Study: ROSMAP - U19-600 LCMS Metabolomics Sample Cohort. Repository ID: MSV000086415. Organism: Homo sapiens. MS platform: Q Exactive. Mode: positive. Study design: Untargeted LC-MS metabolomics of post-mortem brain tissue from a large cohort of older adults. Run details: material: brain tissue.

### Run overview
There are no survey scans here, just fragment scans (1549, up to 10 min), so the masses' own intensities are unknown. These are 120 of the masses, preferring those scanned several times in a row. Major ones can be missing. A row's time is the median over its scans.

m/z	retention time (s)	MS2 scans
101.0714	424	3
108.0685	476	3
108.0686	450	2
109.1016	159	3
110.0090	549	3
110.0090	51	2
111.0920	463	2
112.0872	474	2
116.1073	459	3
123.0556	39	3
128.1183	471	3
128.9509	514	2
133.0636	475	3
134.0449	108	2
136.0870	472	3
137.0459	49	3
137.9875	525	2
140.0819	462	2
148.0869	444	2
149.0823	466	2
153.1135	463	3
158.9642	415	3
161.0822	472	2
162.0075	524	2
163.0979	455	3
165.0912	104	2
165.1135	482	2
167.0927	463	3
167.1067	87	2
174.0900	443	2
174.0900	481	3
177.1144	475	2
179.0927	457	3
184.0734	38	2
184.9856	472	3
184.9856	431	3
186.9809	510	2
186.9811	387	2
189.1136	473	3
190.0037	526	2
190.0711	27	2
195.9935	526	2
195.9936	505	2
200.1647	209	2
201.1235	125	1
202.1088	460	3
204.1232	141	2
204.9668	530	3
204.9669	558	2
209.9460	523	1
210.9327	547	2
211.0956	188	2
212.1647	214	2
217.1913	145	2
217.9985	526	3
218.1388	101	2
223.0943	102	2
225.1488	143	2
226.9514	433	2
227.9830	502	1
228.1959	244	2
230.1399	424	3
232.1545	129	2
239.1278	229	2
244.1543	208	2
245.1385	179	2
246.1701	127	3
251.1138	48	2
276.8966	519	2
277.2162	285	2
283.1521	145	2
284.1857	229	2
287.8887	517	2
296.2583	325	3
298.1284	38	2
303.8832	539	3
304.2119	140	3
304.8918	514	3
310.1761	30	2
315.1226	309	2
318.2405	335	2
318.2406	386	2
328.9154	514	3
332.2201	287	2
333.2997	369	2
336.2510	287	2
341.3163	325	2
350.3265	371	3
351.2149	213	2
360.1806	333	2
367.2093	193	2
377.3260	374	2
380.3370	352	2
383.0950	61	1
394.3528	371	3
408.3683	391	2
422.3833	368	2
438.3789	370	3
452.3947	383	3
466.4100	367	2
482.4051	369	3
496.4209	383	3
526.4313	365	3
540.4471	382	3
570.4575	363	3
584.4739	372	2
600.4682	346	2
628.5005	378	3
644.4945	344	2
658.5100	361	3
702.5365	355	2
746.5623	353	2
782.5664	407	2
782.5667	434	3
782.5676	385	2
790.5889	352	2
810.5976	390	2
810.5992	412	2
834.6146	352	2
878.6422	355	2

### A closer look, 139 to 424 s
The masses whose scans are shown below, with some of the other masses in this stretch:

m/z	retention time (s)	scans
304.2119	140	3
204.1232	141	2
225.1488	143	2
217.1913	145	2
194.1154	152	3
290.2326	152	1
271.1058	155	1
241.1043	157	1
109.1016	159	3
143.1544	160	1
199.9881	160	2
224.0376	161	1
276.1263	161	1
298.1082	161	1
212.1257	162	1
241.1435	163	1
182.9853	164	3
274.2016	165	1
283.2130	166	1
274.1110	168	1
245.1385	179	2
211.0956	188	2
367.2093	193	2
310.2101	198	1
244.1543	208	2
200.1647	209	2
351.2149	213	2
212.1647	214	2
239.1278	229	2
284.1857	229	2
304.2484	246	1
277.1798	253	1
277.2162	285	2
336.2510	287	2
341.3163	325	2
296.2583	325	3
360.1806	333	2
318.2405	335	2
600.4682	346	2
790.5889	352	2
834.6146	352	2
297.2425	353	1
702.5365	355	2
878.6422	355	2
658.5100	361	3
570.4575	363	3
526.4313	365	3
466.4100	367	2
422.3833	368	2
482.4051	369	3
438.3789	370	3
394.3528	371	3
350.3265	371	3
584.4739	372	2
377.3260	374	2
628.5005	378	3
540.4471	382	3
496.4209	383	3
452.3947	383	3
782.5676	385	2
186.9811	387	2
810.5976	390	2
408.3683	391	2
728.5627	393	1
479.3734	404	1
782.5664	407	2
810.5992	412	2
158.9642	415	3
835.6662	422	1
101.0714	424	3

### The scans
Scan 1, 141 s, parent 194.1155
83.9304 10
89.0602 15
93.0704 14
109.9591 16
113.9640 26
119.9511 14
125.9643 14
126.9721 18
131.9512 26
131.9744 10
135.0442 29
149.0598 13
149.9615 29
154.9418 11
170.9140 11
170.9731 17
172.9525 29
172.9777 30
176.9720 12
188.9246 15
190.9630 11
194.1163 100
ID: Likely inorganic or metal-containing ion. A better scan would help confirm this.

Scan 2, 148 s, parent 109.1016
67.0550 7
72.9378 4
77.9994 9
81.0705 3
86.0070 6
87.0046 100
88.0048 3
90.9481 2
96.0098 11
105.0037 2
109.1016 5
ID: The ion is C8H13+. A better scan would help confirm this. Much of the strong signal is not assigned to this ion.

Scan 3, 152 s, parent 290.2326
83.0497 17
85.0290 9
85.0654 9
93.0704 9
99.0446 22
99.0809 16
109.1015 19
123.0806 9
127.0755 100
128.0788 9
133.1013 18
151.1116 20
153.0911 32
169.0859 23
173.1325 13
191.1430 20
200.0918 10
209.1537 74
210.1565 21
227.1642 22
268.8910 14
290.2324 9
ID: Ion formula probably C15H32NO4+.
Assigned peaks: m/z 83.0497 C5H7O+ | m/z 85.0290 C4H5O2+ | m/z 85.0654 C5H9O+ | m/z 93.0704 C7H9+ | m/z 99.0446 C5H7O2+ | m/z 99.0809 C6H11O+ loss of C9H21NO3 | m/z 109.1015 C8H13+ | m/z 123.0806 C8H11O+ | m/z 127.0755 C7H11O2+ | m/z 133.1013 C10H13+ | m/z 151.1116 C10H15O+ | m/z 153.0911 C9H13O2+ | m/z 173.1325 C13H17+ | m/z 191.1430 C13H19O+ | m/z 209.1537 C13H21O2+ | m/z 227.1642 C13H23O3+ | m/z 290.2324 precursor

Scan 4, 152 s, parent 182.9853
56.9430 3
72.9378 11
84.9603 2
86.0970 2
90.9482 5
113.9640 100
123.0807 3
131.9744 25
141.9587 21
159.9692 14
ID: Likely inorganic or metal-containing ion.

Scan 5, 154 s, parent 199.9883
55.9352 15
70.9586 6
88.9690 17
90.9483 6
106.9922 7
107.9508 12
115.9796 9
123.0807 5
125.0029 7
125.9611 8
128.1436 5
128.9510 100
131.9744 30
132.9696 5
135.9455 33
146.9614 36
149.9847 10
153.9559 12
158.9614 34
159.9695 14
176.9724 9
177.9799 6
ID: Likely inorganic or metal-containing ion.

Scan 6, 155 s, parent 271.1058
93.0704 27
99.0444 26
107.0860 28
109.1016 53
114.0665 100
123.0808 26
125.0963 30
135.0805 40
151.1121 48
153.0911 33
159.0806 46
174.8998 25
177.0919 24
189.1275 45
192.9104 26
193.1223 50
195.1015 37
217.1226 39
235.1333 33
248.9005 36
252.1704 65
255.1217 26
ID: Low-mass fragments fit 159.0806 C11H11O+, 151.1121 C10H15O+, 135.0805 C9H11O+, 125.0963 C8H13O+, 123.0808 C8H11O+, 114.0665 C4H8N3O+, 109.1016 C8H13+, 107.0860 C8H11+, 99.0444 C5H7O2+, 93.0704 C7H9+.

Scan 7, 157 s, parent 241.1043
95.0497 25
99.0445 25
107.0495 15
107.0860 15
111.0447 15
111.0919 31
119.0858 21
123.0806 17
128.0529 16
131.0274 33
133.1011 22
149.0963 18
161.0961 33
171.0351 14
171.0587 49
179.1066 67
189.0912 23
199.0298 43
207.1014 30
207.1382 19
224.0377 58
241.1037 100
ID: Low-mass fragments fit 111.0919 C6H11N2+, 99.0445 C5H7O2+.

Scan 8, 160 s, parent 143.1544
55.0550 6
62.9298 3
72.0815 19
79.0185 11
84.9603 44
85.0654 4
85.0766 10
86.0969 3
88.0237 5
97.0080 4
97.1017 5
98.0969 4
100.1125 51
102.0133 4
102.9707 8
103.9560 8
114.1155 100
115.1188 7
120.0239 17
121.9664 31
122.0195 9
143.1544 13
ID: Likely formula C8H18N2 ([M+H]+, ion C8H19N2+).
Assigned peaks: m/z 55.0550 C4H7+ loss of C4H12N2 | m/z 72.0815 C4H10N+ loss of C4H9N | m/z 85.0766 C4H9N2+ loss of C4H10 | m/z 97.1017 C7H13+ loss of CH6N2 | m/z 98.0969 C6H12N+ loss of C2H7N | m/z 100.1125 C6H14N+ loss of C2H5N | m/z 143.1544 precursor

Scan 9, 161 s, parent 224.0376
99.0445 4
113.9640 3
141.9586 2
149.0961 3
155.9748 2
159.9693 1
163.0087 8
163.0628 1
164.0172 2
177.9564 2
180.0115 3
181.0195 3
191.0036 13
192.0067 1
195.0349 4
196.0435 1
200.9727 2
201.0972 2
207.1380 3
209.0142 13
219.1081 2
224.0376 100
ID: Likely formula C10H9NO3S ([M+H]+, ion C10H10NO3S+).
Assigned peaks: m/z 99.0445 C5H7O2+ loss of C5H3NOS | m/z 113.9640 C3NO2S+ loss of C7H10O | m/z 163.0087 C8H5NOS+• | m/z 164.0172 C8H6NOS+ loss of C2H4O2 | m/z 180.0115 C8H6NO2S+ loss of C2H4O | m/z 181.0195 C8H7NO2S+• | m/z 191.0036 C9H5NO2S+• | m/z 195.0349 C9H9NO2S+• | m/z 196.0435 C9H10NO2S+ loss of CO | m/z 209.0142 C9H7NO3S+• | m/z 224.0376 precursor

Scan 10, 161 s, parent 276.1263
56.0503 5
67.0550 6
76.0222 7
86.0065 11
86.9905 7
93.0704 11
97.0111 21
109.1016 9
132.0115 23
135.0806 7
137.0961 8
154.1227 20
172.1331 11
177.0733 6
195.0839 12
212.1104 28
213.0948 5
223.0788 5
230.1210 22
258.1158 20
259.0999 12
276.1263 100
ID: [M+H]+ of C12H21NO4S; best candidate, uncertain: 2-(7-carboxyheptyl)-1,3-thiazolidine-4-carboxylic acid, O=C(O)CCCCCCCC1NC(C(=O)O)CS1. Class: Carboxylic acids and derivatives.
Assigned peaks: m/z 56.0503 C3H6N+ | m/z 67.0550 C5H7+ | m/z 76.0222 C2H6NS+ | m/z 86.0065 C3H4NS+ loss of C9H18O4 | m/z 86.9905 C3H3OS+ loss of C9H19NO3 | m/z 93.0704 C7H9+ loss of C5H13NO4S | m/z 97.0111 C5H5S+ loss of C7H17NO4 | m/z 109.1016 C8H13+ loss of C4H9NO4S | m/z 132.0115 C4H6NO2S+ loss of C8H16O2 | m/z 135.0806 C9H11O+ | m/z 137.0961 C9H13O+ loss of C3H9NO3S | m/z 154.1227 C9H16NO+ loss of C3H6O3S | m/z 172.1331 C9H18NO2+ loss of C3H4O2S | m/z 177.0733 C11H13S+ | m/z 195.0839 C11H15OS+ | m/z 212.1104 C11H18NOS+ loss of CH2O2 + H2O | m/z 213.0948 C11H17O2S+ loss of CH5NO2 | m/z 223.0788 C12H15O2S+ loss of 2 H2O + NH3 | m/z 230.1210 C11H20NO2S+ loss of CH2O2 | m/z 258.1158 C12H20NO3S+ loss of H2O | m/z 259.0999 C12H19O4S+ loss of NH3 | m/z 276.1263 precursor
Possible structures for C12H21NO4S [M+H]+ (probability): 2-(7-carboxyheptyl)-1,3-thiazolidine-4-carboxylic acid, O=C(O)CCCCCCCC1NC(C(=O)O)CS1, p=0.68 | something else, p=0.32

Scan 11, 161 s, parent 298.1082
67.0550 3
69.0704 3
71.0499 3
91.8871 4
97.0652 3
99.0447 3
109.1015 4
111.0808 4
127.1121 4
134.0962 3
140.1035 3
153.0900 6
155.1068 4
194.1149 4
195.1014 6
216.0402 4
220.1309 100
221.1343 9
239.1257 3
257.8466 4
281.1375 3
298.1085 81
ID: Appears at about the same time as scan 10, and the two masses fit one molecule, C12H21NO4S, as [M+H]+ there and [M+Na]+ here. The ion is then C12H21NNaO4S+.
Assigned peaks: m/z 153.0900 C7H14NaO2+ loss of C5H7NO2S | m/z 195.1014 C11H15O3+ | m/z 220.1309 C11H19NNaO2+ loss of CH2O2S | m/z 298.1085 precursor

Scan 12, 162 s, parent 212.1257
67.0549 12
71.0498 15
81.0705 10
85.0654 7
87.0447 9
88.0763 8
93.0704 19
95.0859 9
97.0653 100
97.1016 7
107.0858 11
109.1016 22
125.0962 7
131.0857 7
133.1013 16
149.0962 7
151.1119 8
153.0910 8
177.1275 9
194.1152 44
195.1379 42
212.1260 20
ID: Precursor loses H2O to 194.1152. Low-mass fragments fit 97.1016 C7H13+, 88.0763 C4H10NO+, 87.0447 C4H7O2+, 85.0654 C5H9O+.

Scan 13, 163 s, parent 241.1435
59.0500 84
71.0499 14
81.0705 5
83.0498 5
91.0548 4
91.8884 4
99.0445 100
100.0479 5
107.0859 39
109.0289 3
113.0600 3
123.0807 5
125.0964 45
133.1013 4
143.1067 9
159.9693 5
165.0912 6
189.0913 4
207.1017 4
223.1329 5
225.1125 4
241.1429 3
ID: Likely formula C13H20O4 ([M+H]+, ion C13H21O4+).
Assigned peaks: m/z 59.0500 C3H7O+ loss of C10H14O3 | m/z 71.0499 C4H7O+ loss of C9H14O3 | m/z 81.0705 C6H9+ loss of C7H12O4 | m/z 83.0498 C5H7O+ loss of C8H14O3 | m/z 99.0445 C5H7O2+ loss of C8H14O2 | m/z 107.0859 C8H11+ loss of C5H10O4 | m/z 123.0807 C8H11O+ loss of C5H10O3 | m/z 125.0964 C8H13O+ loss of C5H8O3 | m/z 143.1067 C8H15O2+ loss of C5H6O2 | m/z 165.0912 C10H13O2+ loss of C3H8O2 | m/z 223.1329 C13H19O3+ loss of H2O | m/z 241.1429 precursor
Possible structures for C13H20O4 [M+H]+ (probability): 6,6-dimethylundecane-2,5,7,10-tetrone, CC(=O)CCC(=O)C(C)(C)C(=O)CCC(C)=O (in silico), p=0.13 | tridecane-2,5,9,12-tetrone, CC(=O)CCC(=O)CCCC(=O)CCC(C)=O, p=0.08 | CC12CCC3(OO1)C(C)(C)CCC(=O)C3(C)O2, p=0.03 | something else, p=0.76

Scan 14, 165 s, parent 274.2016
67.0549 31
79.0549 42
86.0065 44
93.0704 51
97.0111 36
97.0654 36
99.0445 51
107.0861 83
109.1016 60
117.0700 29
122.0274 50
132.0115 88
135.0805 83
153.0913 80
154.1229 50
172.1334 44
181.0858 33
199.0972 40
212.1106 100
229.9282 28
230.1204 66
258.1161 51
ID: Ion formula probably C14H28NO4+.
Assigned peaks: m/z 67.0549 C5H7+ | m/z 79.0549 C6H7+ | m/z 93.0704 C7H9+ | m/z 97.0654 C6H9O+ loss of C8H19NO3 | m/z 99.0445 C5H7O2+ loss of C9H21NO2 | m/z 107.0861 C8H11+ | m/z 109.1016 C8H13+ loss of C6H15NO4 | m/z 117.0700 C9H9+ | m/z 135.0805 C9H11O+ | m/z 154.1229 C9H16NO+ loss of C5H12O3 | m/z 172.1334 C9H18NO2+ loss of C5H10O2

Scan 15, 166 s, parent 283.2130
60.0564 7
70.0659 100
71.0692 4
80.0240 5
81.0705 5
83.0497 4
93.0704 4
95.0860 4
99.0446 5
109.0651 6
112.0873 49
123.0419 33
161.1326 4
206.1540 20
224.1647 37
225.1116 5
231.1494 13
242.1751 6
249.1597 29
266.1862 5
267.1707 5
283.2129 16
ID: Low-mass fragments fit 112.0873 C5H10N3+.

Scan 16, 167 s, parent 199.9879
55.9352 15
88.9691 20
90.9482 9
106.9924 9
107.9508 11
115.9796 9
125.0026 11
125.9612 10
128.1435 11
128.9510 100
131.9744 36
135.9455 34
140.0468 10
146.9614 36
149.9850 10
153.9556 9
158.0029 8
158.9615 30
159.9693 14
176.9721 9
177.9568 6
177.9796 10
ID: Likely inorganic or metal-containing ion.

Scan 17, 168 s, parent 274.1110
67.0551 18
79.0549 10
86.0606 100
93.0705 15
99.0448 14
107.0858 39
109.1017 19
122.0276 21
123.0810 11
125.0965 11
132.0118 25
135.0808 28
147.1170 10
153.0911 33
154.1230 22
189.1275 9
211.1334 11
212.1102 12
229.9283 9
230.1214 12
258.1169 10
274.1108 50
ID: Ion formula probably C12H20NO4S+.
Assigned peaks: m/z 67.0551 C5H7+ | m/z 79.0549 C6H7+ loss of C6H13NO4S | m/z 86.0606 C4H8NO+ loss of C8H12O3S | m/z 93.0705 C7H9+ loss of C5H11NO4S | m/z 99.0448 C5H7O2+ loss of C7H13NO2S | m/z 107.0858 C8H11+ loss of C4H9NO4S | m/z 109.1017 C8H13+ loss of C4H7NO4S | m/z 122.0276 C3H8NO2S+ loss of C9H12O2 | m/z 123.0810 C8H11O+ loss of C4H9NO3S | m/z 125.0965 C8H13O+ loss of C4H7NO3S | m/z 132.0118 C4H6NO2S+ loss of C8H14O2 | m/z 135.0808 C9H11O+ loss of C3H9NO3S | m/z 147.1170 C11H15+ loss of CH5NO4S | m/z 153.0911 C9H13O2+ loss of C3H7NO2S | m/z 154.1230 C9H16NO+ loss of C3H4O3S | m/z 211.1334 C12H19O3+ loss of HNOS | m/z 212.1102 C11H18NOS+ loss of CH2O3 | m/z 230.1214 C11H20NO2S+ loss of CO2 | m/z 274.1108 precursor

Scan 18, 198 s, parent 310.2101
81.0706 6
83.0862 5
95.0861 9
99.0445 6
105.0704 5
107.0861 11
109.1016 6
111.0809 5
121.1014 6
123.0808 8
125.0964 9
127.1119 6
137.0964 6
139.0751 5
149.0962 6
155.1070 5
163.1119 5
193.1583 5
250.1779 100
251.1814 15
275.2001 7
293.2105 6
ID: Low-mass fragments fit 155.1070 C9H15O2+, 127.1119 C8H15O+, 125.0964 C8H13O+, 111.0809 C7H11O+, 109.1016 C8H13+, 107.0861 C8H11+, 105.0704 C8H9+, 99.0445 C5H7O2+, 95.0861 C7H11+, 83.0862 C6H11+.

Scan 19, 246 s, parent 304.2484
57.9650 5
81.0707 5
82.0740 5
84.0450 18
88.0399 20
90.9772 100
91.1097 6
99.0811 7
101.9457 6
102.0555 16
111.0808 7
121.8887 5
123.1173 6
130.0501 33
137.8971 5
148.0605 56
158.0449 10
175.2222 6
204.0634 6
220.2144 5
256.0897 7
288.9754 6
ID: The ion is C16H34NO4+. This ion alone may not settle the call.
Assigned peaks: m/z 81.0707 C6H9+ | m/z 84.0450 C4H6NO+ | m/z 88.0399 C3H6NO2+ | m/z 99.0811 C6H11O+ | m/z 102.0555 C4H8NO2+ | m/z 111.0808 C7H11O+ | m/z 123.1173 C9H15+ | m/z 130.0501 C5H8NO3+ | m/z 148.0605 C5H10NO4+ loss of C11H24

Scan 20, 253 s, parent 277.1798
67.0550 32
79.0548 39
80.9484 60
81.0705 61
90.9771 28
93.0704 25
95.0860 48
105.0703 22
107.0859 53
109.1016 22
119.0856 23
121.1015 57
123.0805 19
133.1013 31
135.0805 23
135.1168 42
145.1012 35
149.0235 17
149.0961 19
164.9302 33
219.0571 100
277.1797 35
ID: The ion is C17H25O3+.
Assigned peaks: m/z 67.0550 C5H7+ | m/z 79.0548 C6H7+ loss of C11H18O3 | m/z 81.0705 C6H9+ loss of C11H16O3 | m/z 93.0704 C7H9+ loss of C10H16O3 | m/z 95.0860 C7H11+ loss of C10H14O3 | m/z 105.0703 C8H9+ loss of C9H16O3 | m/z 107.0859 C8H11+ loss of C9H14O3 | m/z 109.1016 C8H13+ loss of C9H12O3 | m/z 119.0856 C9H11+ loss of C8H14O3 | m/z 121.1015 C9H13+ loss of C8H12O3 | m/z 123.0805 C8H11O+ loss of C9H14O2 | m/z 133.1013 C10H13+ loss of C7H12O3 | m/z 135.0805 C9H11O+ loss of C8H14O2 | m/z 135.1168 C10H15+ loss of C7H10O3 | m/z 145.1012 C11H13+ loss of C6H12O3 | m/z 149.0235 C8H5O3+ loss of C9H20 | m/z 149.0961 C10H13O+ loss of C7H12O2 | m/z 277.1797 precursor

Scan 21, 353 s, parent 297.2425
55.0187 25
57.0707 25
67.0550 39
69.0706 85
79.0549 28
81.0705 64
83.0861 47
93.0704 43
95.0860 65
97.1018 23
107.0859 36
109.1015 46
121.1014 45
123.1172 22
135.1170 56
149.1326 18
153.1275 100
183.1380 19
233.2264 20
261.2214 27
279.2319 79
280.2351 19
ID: Probably FA 18:2;O, C18H32O3, as [M+H]+.
Assigned peaks: m/z 55.0187 C3H3O+ | m/z 57.0707 C4H9+ | m/z 67.0550 C5H7+ | m/z 69.0706 C5H9+ | m/z 79.0549 C6H7+ | m/z 81.0705 C6H9+ | m/z 83.0861 C6H11+ | m/z 93.0704 C7H9+ | m/z 95.0860 C7H11+ | m/z 97.1018 C7H13+ | m/z 107.0859 C8H11+ loss of C10H22O3 | m/z 109.1015 C8H13+ loss of C10H20O3 | m/z 121.1014 C9H13+ loss of C9H20O3 | m/z 123.1172 C9H15+ loss of C9H18O3 | m/z 135.1170 C10H15+ loss of C8H18O3 | m/z 149.1326 C11H17+ loss of C7H16O3 | m/z 153.1275 C10H17O+ loss of C8H16O2 | m/z 183.1380 C11H19O2+ loss of C7H14O | m/z 233.2264 C17H29+ loss of CH2O2 + H2O | m/z 261.2214 C18H29O+ loss of 2 H2O | m/z 279.2319 C18H31O2+ loss of H2O

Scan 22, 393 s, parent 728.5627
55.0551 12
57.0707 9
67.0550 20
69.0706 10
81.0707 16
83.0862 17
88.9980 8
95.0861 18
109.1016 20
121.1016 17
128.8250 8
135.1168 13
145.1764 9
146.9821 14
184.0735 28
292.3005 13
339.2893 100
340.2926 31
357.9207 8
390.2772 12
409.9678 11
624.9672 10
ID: Low-mass fragments fit 135.1168 C10H15+, 121.1016 C9H13+, 109.1016 C8H13+, 95.0861 C7H11+, 83.0862 C6H11+.

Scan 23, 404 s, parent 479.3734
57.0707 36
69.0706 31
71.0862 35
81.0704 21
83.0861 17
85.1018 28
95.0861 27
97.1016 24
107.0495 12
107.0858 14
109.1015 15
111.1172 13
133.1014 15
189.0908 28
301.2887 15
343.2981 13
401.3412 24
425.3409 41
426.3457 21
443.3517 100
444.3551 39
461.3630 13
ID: Likely formula C29H50O5 ([M+H]+, ion C29H51O5+).
Assigned peaks: m/z 57.0707 C4H9+ | m/z 69.0706 C5H9+ | m/z 71.0862 C5H11+ | m/z 81.0704 C6H9+ | m/z 83.0861 C6H11+ | m/z 85.1018 C6H13+ | m/z 95.0861 C7H11+ | m/z 97.1016 C7H13+ | m/z 107.0495 C7H7O+ | m/z 107.0858 C8H11+ | m/z 109.1015 C8H13+ | m/z 111.1172 C8H15+ | m/z 133.1014 C10H13+ | m/z 189.0908 C12H13O2+ | m/z 461.3630 C29H49O4+ loss of H2O

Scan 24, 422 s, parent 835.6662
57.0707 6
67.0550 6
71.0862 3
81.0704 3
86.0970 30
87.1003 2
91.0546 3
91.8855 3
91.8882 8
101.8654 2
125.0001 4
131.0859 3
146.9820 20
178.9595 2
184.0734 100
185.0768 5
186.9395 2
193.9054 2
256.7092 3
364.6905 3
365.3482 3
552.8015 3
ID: Ion formula probably C47H93N2NaO6P+.
Assigned peaks: m/z 57.0707 C4H9+ | m/z 67.0550 C5H7+ | m/z 86.0970 C5H12N+ | m/z 146.9820 C2H5NaO4P+

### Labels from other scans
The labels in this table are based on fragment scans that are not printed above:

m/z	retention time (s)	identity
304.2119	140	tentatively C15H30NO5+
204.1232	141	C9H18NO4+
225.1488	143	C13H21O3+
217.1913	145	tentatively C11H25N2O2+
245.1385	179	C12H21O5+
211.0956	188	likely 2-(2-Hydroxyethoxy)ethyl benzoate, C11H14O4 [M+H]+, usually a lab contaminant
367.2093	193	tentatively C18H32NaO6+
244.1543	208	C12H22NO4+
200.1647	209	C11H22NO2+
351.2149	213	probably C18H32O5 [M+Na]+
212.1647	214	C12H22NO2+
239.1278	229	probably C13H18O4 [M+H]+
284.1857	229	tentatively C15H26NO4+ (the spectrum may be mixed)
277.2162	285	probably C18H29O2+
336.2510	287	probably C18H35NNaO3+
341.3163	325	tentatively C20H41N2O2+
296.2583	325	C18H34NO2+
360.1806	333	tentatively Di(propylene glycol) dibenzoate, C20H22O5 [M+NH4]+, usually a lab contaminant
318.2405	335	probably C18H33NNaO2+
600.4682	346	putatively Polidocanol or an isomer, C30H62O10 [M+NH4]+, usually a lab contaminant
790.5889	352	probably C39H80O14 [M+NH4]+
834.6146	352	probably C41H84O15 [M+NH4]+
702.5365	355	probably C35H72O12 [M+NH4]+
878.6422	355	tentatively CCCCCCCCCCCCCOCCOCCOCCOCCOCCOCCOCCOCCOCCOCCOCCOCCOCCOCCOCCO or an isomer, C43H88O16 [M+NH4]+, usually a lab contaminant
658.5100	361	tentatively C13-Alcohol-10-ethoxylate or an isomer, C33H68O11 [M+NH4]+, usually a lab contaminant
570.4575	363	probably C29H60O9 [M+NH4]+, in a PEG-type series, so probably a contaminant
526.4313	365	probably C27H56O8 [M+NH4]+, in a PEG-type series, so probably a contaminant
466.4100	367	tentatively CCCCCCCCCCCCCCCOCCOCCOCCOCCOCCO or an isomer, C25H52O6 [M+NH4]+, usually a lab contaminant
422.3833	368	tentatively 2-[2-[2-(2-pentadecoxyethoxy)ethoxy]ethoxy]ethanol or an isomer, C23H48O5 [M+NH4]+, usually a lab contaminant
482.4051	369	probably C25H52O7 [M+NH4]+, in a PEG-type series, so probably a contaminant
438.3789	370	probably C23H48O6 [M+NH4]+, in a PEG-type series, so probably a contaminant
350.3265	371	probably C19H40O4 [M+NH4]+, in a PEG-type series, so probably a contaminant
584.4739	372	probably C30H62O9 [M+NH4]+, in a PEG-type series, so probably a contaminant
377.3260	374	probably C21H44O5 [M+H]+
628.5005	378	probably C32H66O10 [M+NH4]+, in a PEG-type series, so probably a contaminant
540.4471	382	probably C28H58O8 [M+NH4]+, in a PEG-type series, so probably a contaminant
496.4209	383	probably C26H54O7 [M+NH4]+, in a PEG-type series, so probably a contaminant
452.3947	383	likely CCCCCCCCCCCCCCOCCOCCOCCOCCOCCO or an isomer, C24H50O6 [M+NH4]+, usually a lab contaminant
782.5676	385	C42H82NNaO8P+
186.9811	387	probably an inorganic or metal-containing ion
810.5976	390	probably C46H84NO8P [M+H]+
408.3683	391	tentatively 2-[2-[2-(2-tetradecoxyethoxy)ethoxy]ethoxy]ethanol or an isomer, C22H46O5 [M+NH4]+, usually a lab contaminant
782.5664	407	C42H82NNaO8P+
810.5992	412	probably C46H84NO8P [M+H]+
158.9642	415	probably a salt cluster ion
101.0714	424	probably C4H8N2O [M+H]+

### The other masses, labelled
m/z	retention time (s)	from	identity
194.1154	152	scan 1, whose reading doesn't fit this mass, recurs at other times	no label (perhaps background, or a peak's tail)
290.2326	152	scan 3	tentatively C15H32NO4+
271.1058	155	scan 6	no label
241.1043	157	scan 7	no label
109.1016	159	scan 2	probably C8H13+ (the spectrum may be mixed)
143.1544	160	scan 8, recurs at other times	probably C8H18N2 [M+H]+ (perhaps background, or a peak's tail)
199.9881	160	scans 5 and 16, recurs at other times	probably an inorganic or metal-containing ion (perhaps background, or a peak's tail)
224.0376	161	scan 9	probably C10H9NO3S [M+H]+
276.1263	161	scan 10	tentatively 2-(7-carboxyheptyl)-1,3-thiazolidine-4-carboxylic acid, C12H21NO4S [M+H]+
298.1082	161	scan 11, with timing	probably [M+Na]+ of the molecule that gives 276.1263 (C12H21NO4S)
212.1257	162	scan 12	no label
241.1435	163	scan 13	probably C13H20O4 [M+H]+
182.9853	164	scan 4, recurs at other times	probably an inorganic or metal-containing ion (perhaps background, or a peak's tail)
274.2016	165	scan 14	tentatively C14H28NO4+
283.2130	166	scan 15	no label
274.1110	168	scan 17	tentatively C12H20NO4S+
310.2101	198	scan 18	no label
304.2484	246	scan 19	probably C16H34NO4+
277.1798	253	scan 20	C17H25O3+
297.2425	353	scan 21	likely FA 18:2;O, C18H32O3 [M+H]+
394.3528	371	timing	probably [M+NH4]+ of the molecule that gives 377.3260 (C21H44O5)
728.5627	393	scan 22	no label
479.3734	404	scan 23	probably C29H50O5 [M+H]+
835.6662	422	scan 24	tentatively C47H93N2NaO6P+

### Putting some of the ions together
- At 161 s, 2 masses probably come from one molecule, tentatively 2-(7-carboxyheptyl)-1,3-thiazolidine-4-carboxylic acid (C12H21NO4S): 276.1263 [M+H]+ and 298.1082 [M+Na]+.
- At 374 s, 2 masses probably come from one molecule, C21H44O5: 377.3260 [M+H]+ and 394.3528 [M+NH4]+.